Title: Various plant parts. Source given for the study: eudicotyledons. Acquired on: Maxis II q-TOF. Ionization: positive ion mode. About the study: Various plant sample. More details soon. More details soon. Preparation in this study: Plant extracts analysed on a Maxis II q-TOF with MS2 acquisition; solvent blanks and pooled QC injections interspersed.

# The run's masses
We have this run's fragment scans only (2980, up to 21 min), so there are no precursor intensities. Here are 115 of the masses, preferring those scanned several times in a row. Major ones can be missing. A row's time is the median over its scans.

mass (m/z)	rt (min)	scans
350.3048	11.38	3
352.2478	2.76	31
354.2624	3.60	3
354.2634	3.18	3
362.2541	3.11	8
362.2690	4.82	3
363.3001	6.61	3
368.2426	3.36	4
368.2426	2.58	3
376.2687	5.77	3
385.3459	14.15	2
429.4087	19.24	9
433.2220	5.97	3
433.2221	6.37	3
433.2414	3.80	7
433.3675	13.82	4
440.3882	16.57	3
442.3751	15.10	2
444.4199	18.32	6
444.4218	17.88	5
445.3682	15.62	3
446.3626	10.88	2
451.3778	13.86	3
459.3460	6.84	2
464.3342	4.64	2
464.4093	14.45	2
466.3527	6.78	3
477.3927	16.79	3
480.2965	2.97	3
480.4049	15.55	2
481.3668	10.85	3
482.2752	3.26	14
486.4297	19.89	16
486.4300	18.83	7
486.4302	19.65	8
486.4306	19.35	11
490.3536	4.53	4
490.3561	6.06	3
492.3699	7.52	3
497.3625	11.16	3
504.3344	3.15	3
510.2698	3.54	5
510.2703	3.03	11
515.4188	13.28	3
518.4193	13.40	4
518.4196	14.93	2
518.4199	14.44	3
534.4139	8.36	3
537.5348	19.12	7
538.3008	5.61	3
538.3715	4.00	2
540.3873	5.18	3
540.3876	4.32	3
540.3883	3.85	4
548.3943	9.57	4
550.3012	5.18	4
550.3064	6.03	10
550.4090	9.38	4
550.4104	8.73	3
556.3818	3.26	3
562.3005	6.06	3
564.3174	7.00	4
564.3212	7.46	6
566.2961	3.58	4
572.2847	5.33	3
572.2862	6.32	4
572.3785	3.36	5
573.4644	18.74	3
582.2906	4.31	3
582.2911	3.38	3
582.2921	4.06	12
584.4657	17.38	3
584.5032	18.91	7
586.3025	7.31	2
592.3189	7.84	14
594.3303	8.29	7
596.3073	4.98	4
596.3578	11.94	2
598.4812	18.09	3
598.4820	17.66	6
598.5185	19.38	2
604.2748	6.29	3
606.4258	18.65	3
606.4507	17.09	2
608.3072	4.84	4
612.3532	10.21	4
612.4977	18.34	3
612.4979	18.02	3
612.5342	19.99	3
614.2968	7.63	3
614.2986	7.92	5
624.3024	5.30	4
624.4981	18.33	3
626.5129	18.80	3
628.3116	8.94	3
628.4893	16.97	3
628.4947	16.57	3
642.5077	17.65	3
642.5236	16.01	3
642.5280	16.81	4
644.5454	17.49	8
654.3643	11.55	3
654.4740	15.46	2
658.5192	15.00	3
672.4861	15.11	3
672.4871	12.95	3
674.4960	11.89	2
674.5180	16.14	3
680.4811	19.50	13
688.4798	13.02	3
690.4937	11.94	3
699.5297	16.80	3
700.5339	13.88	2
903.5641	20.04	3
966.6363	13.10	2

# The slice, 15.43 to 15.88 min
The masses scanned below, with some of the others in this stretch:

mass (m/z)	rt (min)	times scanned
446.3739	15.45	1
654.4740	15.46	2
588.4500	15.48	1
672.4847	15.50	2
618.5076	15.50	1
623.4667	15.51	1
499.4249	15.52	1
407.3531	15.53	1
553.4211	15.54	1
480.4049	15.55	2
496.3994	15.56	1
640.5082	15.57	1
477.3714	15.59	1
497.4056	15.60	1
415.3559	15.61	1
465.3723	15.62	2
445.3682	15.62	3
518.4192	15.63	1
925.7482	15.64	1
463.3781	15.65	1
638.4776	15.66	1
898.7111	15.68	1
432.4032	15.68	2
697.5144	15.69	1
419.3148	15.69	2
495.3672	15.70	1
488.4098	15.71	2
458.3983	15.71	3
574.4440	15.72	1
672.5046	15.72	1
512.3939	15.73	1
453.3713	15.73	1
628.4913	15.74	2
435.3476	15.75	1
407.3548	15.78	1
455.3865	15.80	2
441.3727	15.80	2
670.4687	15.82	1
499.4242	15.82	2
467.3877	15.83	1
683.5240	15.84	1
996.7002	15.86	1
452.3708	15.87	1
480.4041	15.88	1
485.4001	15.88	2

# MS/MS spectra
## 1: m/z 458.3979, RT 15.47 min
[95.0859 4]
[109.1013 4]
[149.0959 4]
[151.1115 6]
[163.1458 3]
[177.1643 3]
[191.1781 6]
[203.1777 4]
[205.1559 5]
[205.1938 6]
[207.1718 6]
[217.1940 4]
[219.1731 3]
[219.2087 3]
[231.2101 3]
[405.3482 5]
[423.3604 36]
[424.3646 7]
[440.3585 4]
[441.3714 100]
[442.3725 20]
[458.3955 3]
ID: Likely formula C30H48O2 ([M+NH4]+, ion C30H52NO2+). Class: Prenol lipids.
Peak assignments: 149.0959: C10H13O+; 151.1115: C10H15O+; 205.1559: C14H21O+; 205.1938: C15H25+; 207.1718: C14H23O+; 405.3482: C30H45+ (loss of 2 H2O + NH3); 423.3604: C30H47O+ (loss of H2O + NH3); 441.3714: C30H49O2+ (loss of NH3); 458.3955: C30H52NO2+ precursor

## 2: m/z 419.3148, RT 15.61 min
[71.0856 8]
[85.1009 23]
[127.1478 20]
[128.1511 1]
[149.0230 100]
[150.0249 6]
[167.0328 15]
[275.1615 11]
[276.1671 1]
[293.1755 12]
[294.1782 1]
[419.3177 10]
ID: Tentatively Diisononyl phthalate, CC(C)CCCCCCOC(=O)c1ccccc1C(=O)OCCCCCCC(C)C or a related isomer (C26H42O4, [M+H]+). Class: Benzene and substituted derivatives.
Peak assignments: 71.0856: C5H11+; 85.1009: C6H13+; 127.1478: C9H19+; 149.0230: C8H5O3+; 167.0328: C8H7O4+; 275.1615: C17H23O3+; 293.1755: C17H25O4+; 419.3177: C26H43O4+ precursor

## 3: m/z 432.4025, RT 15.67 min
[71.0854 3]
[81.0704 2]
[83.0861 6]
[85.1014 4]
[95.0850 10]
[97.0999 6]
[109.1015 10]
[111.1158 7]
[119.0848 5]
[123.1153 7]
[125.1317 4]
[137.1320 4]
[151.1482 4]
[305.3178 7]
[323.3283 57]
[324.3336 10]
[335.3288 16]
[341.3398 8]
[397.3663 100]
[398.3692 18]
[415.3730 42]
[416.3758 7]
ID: Likely the lipid MG 22:0 (C25H50O4, [M+NH4]+).
Peak assignments: 83.0861: C6H11+; 95.0850: C7H11+; 97.0999: C7H13+; 109.1015: C8H13+; 111.1158: C8H15+; 119.0848: C9H11+; 125.1317: C9H17+; 137.1320: C10H17+; 305.3178: C22H41+; 323.3283: C22H43O+; 335.3288: C23H43O+; 341.3398: C22H45O2+ (loss of C3H9NO2); 397.3663: C25H49O3+ (loss of H2O + NH3); 415.3730: C25H51O4+ (loss of NH3)

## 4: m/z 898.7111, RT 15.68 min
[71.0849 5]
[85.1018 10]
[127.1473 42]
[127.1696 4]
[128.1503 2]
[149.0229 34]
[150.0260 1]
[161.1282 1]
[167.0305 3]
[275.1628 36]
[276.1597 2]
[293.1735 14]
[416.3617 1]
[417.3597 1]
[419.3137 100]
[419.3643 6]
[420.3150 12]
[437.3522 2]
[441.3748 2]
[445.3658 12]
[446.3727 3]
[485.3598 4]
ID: Low-mass fragments fit 127.1473 C9H19+, 85.1018 C6H13+, 71.0849 C5H11+.

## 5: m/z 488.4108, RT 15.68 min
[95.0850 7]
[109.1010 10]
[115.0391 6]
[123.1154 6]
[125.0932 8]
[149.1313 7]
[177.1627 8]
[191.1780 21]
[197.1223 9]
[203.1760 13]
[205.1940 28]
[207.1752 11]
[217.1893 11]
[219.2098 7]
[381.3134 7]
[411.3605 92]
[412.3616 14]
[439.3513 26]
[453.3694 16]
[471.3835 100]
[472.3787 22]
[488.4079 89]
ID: Composition C31H54NO3+; not identified further.
Peak assignments: 95.0850: C7H11+; 109.1010: C8H13+; 115.0391: C5H7O3+; 177.1627: C13H21+; 205.1940: C15H25+; 207.1752: C14H23O+; 219.2098: C16H27+; 411.3605: C29H47O+ (loss of C2H7NO2); 439.3513: C30H47O2+; 453.3694: C31H49O2+ (loss of H2O + NH3); 471.3835: C31H51O3+ (loss of NH3); 472.3787: C30H50NO3+ (loss of CH4); 488.4079: C31H54NO3+ precursor

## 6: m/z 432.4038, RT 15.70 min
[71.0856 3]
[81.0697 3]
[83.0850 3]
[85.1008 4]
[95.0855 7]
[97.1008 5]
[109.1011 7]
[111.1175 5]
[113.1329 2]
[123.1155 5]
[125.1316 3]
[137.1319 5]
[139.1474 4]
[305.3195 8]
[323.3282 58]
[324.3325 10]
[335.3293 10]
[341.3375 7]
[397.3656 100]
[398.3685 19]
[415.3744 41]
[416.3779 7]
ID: Likely the lipid MG 22:0 (C25H50O4, [M+NH4]+).
Peak assignments: 85.1008: C6H13+; 95.0855: C7H11+; 97.1008: C7H13+; 109.1011: C8H13+; 111.1175: C8H15+; 137.1319: C10H17+; 305.3195: C22H41+; 323.3282: C22H43O+; 335.3293: C23H43O+; 341.3375: C22H45O2+ (loss of C3H9NO2); 397.3656: C25H49O3+ (loss of H2O + NH3); 415.3744: C25H51O4+ (loss of NH3)

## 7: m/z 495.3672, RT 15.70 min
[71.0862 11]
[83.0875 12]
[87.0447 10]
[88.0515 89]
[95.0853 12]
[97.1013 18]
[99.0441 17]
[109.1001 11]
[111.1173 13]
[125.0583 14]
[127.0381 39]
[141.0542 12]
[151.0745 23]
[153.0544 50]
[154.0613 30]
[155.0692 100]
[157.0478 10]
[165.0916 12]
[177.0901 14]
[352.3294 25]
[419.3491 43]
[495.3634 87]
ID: Low-mass fragments fit 111.1173 C8H15+, 97.1013 C7H13+, 87.0447 C4H7O2+, 71.0862 C5H11+.

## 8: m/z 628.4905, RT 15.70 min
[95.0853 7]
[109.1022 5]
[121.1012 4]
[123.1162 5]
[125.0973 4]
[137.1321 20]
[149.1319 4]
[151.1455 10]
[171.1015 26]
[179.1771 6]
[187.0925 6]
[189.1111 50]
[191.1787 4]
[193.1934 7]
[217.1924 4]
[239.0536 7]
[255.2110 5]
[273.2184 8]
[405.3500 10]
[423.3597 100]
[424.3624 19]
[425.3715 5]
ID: Likely formula C39H62O5 ([M+NH4]+, ion C39H66NO5+). Class: Prenol lipids.
Peak assignments: 95.0853: C7H11+; 109.1022: C8H13+; 137.1321: C10H17+; 171.1015: C9H15O3+; 179.1771: C13H23+; 189.1111: C9H17O4+; 193.1934: C14H25+; 217.1924: C16H25+; 255.2110: C19H27+; 273.2184: C19H29O+; 405.3500: C30H45+; 423.3597: C30H47O+

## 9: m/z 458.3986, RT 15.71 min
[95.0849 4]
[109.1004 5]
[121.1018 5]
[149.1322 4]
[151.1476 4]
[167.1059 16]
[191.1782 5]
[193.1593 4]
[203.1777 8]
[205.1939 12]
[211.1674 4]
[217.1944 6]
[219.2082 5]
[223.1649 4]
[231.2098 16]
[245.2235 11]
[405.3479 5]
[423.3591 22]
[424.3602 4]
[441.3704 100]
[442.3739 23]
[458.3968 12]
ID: Composition C30H52NO2+; not identified further.
Peak assignments: 95.0849: C7H11+; 109.1004: C8H13+; 151.1476: C11H19+; 167.1059: C10H15O2+; 205.1939: C15H25+; 217.1944: C16H25+; 219.2082: C16H27+; 231.2098: C17H27+; 245.2235: C18H29+; 405.3479: C30H45+ (loss of 2 H2O + NH3); 423.3591: C30H47O+ (loss of H2O + NH3); 441.3704: C30H49O2+ (loss of NH3); 458.3968: C30H52NO2+ precursor

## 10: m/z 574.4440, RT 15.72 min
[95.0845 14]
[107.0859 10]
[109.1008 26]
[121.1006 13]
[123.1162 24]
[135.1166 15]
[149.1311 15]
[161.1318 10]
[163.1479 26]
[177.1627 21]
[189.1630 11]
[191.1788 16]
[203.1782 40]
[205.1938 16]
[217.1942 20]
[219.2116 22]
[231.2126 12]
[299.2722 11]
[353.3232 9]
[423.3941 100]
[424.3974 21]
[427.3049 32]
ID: Low-mass fragments fit 107.0859 C8H11+. Candidate ion formulas, none certain: C35H60NO5+, score 0.40.

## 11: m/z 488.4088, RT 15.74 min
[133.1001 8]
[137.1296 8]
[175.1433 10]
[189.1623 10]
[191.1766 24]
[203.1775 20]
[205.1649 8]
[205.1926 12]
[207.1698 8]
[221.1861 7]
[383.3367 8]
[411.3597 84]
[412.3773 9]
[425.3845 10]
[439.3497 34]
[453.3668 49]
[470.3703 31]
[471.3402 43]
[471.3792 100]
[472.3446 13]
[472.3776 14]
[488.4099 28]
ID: Best ion formula, uncertain: C31H54NO3+.
Peak assignments: 133.1001: C10H13+; 205.1926: C15H25+; 411.3597: C29H47O+ (loss of C2H7NO2); 412.3773: C25H50NO3+ (loss of C6H4); 453.3668: C31H49O2+ (loss of H2O + NH3); 471.3792: C31H51O3+ (loss of NH3); 472.3776: C30H50NO3+ (loss of CH4); 488.4099: C31H54NO3+ precursor

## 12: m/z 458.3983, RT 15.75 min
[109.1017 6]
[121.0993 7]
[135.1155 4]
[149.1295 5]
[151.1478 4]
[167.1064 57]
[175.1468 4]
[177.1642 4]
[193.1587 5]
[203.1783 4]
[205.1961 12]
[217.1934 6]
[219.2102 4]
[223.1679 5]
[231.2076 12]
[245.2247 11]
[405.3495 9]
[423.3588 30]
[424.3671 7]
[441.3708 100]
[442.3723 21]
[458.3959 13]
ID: Composition C30H52NO2+; not identified further.
Peak assignments: 109.1017: C8H13+; 167.1064: C10H15O2+; 177.1642: C13H21+; 193.1587: C13H21O+; 205.1961: C15H25+; 217.1934: C16H25+; 219.2102: C16H27+; 223.1679: C14H23O2+; 231.2076: C17H27+; 245.2247: C18H29+; 405.3495: C30H45+ (loss of 2 H2O + NH3); 423.3588: C30H47O+ (loss of H2O + NH3); 441.3708: C30H49O2+ (loss of NH3); 458.3959: C30H52NO2+ precursor

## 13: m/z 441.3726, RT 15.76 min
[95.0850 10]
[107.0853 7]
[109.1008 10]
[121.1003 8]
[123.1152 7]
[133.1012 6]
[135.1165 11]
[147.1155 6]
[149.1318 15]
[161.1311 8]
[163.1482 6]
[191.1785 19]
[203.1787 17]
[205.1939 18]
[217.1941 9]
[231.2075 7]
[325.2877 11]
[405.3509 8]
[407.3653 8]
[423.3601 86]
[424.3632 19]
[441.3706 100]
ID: Composition C30H49O2+; not identified further.
Peak assignments: 95.0850: C7H11+; 107.0853: C8H11+; 109.1008: C8H13+; 133.1012: C10H13+; 147.1155: C11H15+; 205.1939: C15H25+; 217.1941: C16H25+; 231.2075: C17H27+; 325.2877: C24H37+; 405.3509: C30H45+ (loss of 2 H2O); 423.3601: C30H47O+ (loss of H2O); 441.3706: C30H49O2+ precursor

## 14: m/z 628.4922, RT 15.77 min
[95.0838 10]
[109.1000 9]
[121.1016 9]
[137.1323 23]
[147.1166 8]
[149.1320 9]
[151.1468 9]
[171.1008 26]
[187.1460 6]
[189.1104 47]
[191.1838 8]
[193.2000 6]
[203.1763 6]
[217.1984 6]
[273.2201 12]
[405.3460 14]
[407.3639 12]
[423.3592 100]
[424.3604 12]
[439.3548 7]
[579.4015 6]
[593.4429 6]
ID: Likely formula C39H62O5 ([M+NH4]+, ion C39H66NO5+). Class: Prenol lipids.
Peak assignments: 95.0838: C7H11+; 109.1000: C8H13+; 137.1323: C10H17+; 147.1166: C11H15+; 151.1468: C11H19+; 171.1008: C9H15O3+; 187.1460: C14H19+; 189.1104: C9H17O4+; 273.2201: C19H29O+; 407.3639: C30H47+; 423.3592: C30H47O+; 439.3548: C30H47O2+

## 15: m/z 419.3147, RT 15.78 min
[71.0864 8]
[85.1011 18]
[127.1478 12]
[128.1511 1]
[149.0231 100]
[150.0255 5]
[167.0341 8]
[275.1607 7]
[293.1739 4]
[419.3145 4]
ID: Tentatively Diisononyl phthalate, CC(C)CCCCCCOC(=O)c1ccccc1C(=O)OCCCCCCC(C)C or a related isomer (C26H42O4, [M+H]+). Class: Benzene and substituted derivatives.
Peak assignments: 71.0864: C5H11+; 85.1011: C6H13+; 127.1478: C9H19+; 149.0231: C8H5O3+; 167.0341: C8H7O4+; 275.1607: C17H23O3+; 419.3145: C26H43O4+ precursor

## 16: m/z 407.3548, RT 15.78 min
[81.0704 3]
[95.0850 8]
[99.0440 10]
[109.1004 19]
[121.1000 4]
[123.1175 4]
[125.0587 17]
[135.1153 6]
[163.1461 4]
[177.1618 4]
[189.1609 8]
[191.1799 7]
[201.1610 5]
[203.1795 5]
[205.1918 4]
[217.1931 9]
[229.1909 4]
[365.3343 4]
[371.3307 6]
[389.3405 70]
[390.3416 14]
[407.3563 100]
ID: Losses from the precursor: H2O to 389.3405. Candidate ion formulas, none certain: C26H47O3+, score 0.85. If C26H47O3+: assigned ions: 389.3405 C26H45O2+, 371.3307 C26H43O+, 217.1931 C16H25+, 201.1610 C15H21+, 177.1618 C13H21+, 125.0587 C7H9O2+, 109.1004 C8H13+, 99.0440 C5H7O2+, 95.0850 C7H11+, 81.0704 C6H9+.

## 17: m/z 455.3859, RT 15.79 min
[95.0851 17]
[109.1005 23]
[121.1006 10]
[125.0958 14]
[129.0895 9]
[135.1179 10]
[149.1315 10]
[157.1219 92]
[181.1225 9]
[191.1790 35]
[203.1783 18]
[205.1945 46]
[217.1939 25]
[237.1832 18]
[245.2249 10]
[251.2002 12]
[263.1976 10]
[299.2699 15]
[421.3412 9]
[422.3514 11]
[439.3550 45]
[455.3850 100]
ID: Composition C31H51O2+; not identified further.
Peak assignments: 95.0851: C7H11+; 109.1005: C8H13+; 125.0958: C8H13O+; 129.0895: C7H13O2+; 157.1219: C9H17O2+; 181.1225: C11H17O2+; 205.1945: C15H25+; 217.1939: C16H25+; 237.1832: C15H25O2+; 245.2249: C18H29+; 251.2002: C16H27O2+; 263.1976: C17H27O2+; 299.2699: C22H35+; 421.3412: C30H45O+; 439.3550: C30H47O2+ (loss of CH4); 455.3850: C31H51O2+ precursor

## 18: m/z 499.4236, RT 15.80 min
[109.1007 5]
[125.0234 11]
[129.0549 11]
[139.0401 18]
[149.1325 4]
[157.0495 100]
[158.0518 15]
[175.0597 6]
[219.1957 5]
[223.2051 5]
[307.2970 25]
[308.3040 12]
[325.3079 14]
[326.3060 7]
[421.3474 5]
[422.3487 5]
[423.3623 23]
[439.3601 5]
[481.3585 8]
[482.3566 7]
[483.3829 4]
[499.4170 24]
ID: Best ion formula, uncertain: C32H55N2O2+. A better scan would help confirm this.

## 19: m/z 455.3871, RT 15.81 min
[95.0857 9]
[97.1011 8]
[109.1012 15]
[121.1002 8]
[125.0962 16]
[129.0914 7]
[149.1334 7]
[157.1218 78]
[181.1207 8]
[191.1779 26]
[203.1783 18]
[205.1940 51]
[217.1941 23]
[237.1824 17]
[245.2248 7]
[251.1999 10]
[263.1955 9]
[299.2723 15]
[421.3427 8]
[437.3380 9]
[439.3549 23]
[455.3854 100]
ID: Composition C31H51O2+; not identified further.
Peak assignments: 95.0857: C7H11+; 97.1011: C7H13+; 109.1012: C8H13+; 125.0962: C8H13O+; 129.0914: C7H13O2+; 157.1218: C9H17O2+; 181.1207: C11H17O2+; 205.1940: C15H25+; 217.1941: C16H25+; 237.1824: C15H25O2+; 245.2248: C18H29+; 251.1999: C16H27O2+; 299.2723: C22H35+; 421.3427: C30H45O+; 439.3549: C30H47O2+ (loss of CH4); 455.3854: C31H51O2+ precursor

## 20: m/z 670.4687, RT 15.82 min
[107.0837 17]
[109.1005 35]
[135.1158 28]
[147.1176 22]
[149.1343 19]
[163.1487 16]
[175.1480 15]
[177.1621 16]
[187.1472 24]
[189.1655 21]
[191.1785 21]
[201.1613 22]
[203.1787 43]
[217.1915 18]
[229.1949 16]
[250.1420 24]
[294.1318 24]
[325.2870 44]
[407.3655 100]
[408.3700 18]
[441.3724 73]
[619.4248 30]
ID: Composition C40H64NO7+; not identified further. Class: Prenol lipids.
Peak assignments: 107.0837: C8H11+; 109.1005: C8H13+; 147.1176: C11H15+; 175.1480: C13H19+; 177.1621: C13H21+; 187.1472: C14H19+; 201.1613: C15H21+; 229.1949: C17H25+; 250.1420: C14H20NO3+; 294.1318: C15H20NO5+; 325.2870: C24H37+; 407.3655: C30H47+; 441.3724: C30H49O2+

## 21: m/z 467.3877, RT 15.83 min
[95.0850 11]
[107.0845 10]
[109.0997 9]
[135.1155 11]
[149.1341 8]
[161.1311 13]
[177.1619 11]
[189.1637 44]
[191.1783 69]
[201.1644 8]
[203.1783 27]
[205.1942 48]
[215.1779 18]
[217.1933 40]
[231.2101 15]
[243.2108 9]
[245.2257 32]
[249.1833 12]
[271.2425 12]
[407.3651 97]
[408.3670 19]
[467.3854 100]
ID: Composition C32H51O2+; not identified further. Class: Prenol lipids.
Peak assignments: 95.0850: C7H11+; 107.0845: C8H11+; 109.0997: C8H13+; 177.1619: C13H21+; 201.1644: C15H21+; 205.1942: C15H25+; 215.1779: C16H23+; 217.1933: C16H25+; 231.2101: C17H27+; 243.2108: C18H27+; 245.2257: C18H29+; 249.1833: C16H25O2+; 271.2425: C20H31+; 407.3651: C30H47+ (loss of C2H4O2); 467.3854: C32H51O2+ precursor

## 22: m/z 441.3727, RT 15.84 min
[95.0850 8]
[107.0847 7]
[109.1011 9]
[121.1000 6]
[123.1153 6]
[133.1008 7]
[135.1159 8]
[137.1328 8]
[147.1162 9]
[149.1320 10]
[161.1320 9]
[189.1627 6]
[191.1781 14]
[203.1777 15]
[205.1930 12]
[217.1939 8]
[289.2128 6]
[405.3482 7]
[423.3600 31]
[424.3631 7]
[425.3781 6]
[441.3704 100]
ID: Composition C30H49O2+; not identified further.
Peak assignments: 95.0850: C7H11+; 107.0847: C8H11+; 109.1011: C8H13+; 133.1008: C10H13+; 137.1328: C10H17+; 147.1162: C11H15+; 205.1930: C15H25+; 217.1939: C16H25+; 289.2128: C19H29O2+; 405.3482: C30H45+ (loss of 2 H2O); 423.3600: C30H47O+ (loss of H2O); 441.3704: C30H49O2+ precursor

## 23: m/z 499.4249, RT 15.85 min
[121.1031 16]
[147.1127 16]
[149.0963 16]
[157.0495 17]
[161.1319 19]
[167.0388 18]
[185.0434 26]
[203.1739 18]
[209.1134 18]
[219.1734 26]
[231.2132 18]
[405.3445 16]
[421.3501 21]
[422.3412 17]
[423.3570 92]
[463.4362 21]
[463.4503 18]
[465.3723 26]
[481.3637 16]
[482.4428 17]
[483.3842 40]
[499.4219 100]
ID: Best ion formula, uncertain: C32H55N2O2+. This ion alone may not settle the call.

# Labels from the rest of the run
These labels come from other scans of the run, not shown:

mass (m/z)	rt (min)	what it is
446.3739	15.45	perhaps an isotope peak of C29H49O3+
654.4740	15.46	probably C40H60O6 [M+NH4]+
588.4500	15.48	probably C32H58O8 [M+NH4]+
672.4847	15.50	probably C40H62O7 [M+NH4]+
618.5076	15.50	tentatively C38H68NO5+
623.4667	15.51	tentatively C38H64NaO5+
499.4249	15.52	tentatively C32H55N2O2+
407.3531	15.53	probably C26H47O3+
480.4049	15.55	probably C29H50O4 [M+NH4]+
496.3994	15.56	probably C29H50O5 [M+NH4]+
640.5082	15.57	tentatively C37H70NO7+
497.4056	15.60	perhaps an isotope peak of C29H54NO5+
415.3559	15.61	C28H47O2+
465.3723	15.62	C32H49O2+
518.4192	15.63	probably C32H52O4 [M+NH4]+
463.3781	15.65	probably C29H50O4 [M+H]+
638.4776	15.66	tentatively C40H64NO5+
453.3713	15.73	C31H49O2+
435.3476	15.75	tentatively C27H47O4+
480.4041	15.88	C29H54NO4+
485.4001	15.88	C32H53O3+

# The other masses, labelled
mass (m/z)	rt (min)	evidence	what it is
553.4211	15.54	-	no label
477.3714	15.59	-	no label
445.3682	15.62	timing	probably [M+H-H2O]+ of the molecule that gives 463.3781 (C29H50O4)
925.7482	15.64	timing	probably [2M+H]+ of the molecule that gives 463.3781 (C29H50O4)
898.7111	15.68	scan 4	no label
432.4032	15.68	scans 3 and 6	likely MG 22:0, C25H50O4 [M+NH4]+
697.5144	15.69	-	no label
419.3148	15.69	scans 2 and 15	tentatively Diisononyl phthalate or an isomer, C26H42O4 [M+H]+, usually a lab contaminant
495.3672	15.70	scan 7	no label
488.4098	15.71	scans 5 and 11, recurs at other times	C31H54NO3+ (perhaps background, or a peak's tail)
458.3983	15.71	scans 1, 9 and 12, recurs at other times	probably C30H48O2 [M+NH4]+ (perhaps background, or a peak's tail)
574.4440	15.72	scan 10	no label
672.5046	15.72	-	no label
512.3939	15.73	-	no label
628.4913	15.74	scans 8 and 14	probably C39H62O5 [M+NH4]+
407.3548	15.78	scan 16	no label
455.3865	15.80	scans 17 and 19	C31H51O2+
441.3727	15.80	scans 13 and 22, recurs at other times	C30H49O2+ (perhaps background, or a peak's tail)
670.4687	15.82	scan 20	C40H64NO7+
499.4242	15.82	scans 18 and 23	tentatively C32H55N2O2+
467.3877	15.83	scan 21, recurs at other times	C32H51O2+ (perhaps background, or a peak's tail)
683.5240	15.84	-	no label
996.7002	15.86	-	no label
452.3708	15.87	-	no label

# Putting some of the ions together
- At 15.65 min, 3 masses probably come from one molecule, C29H50O4: 463.3781 [M+H]+, 445.3682 [M+H-H2O]+ and 925.7482 [2M+H]+.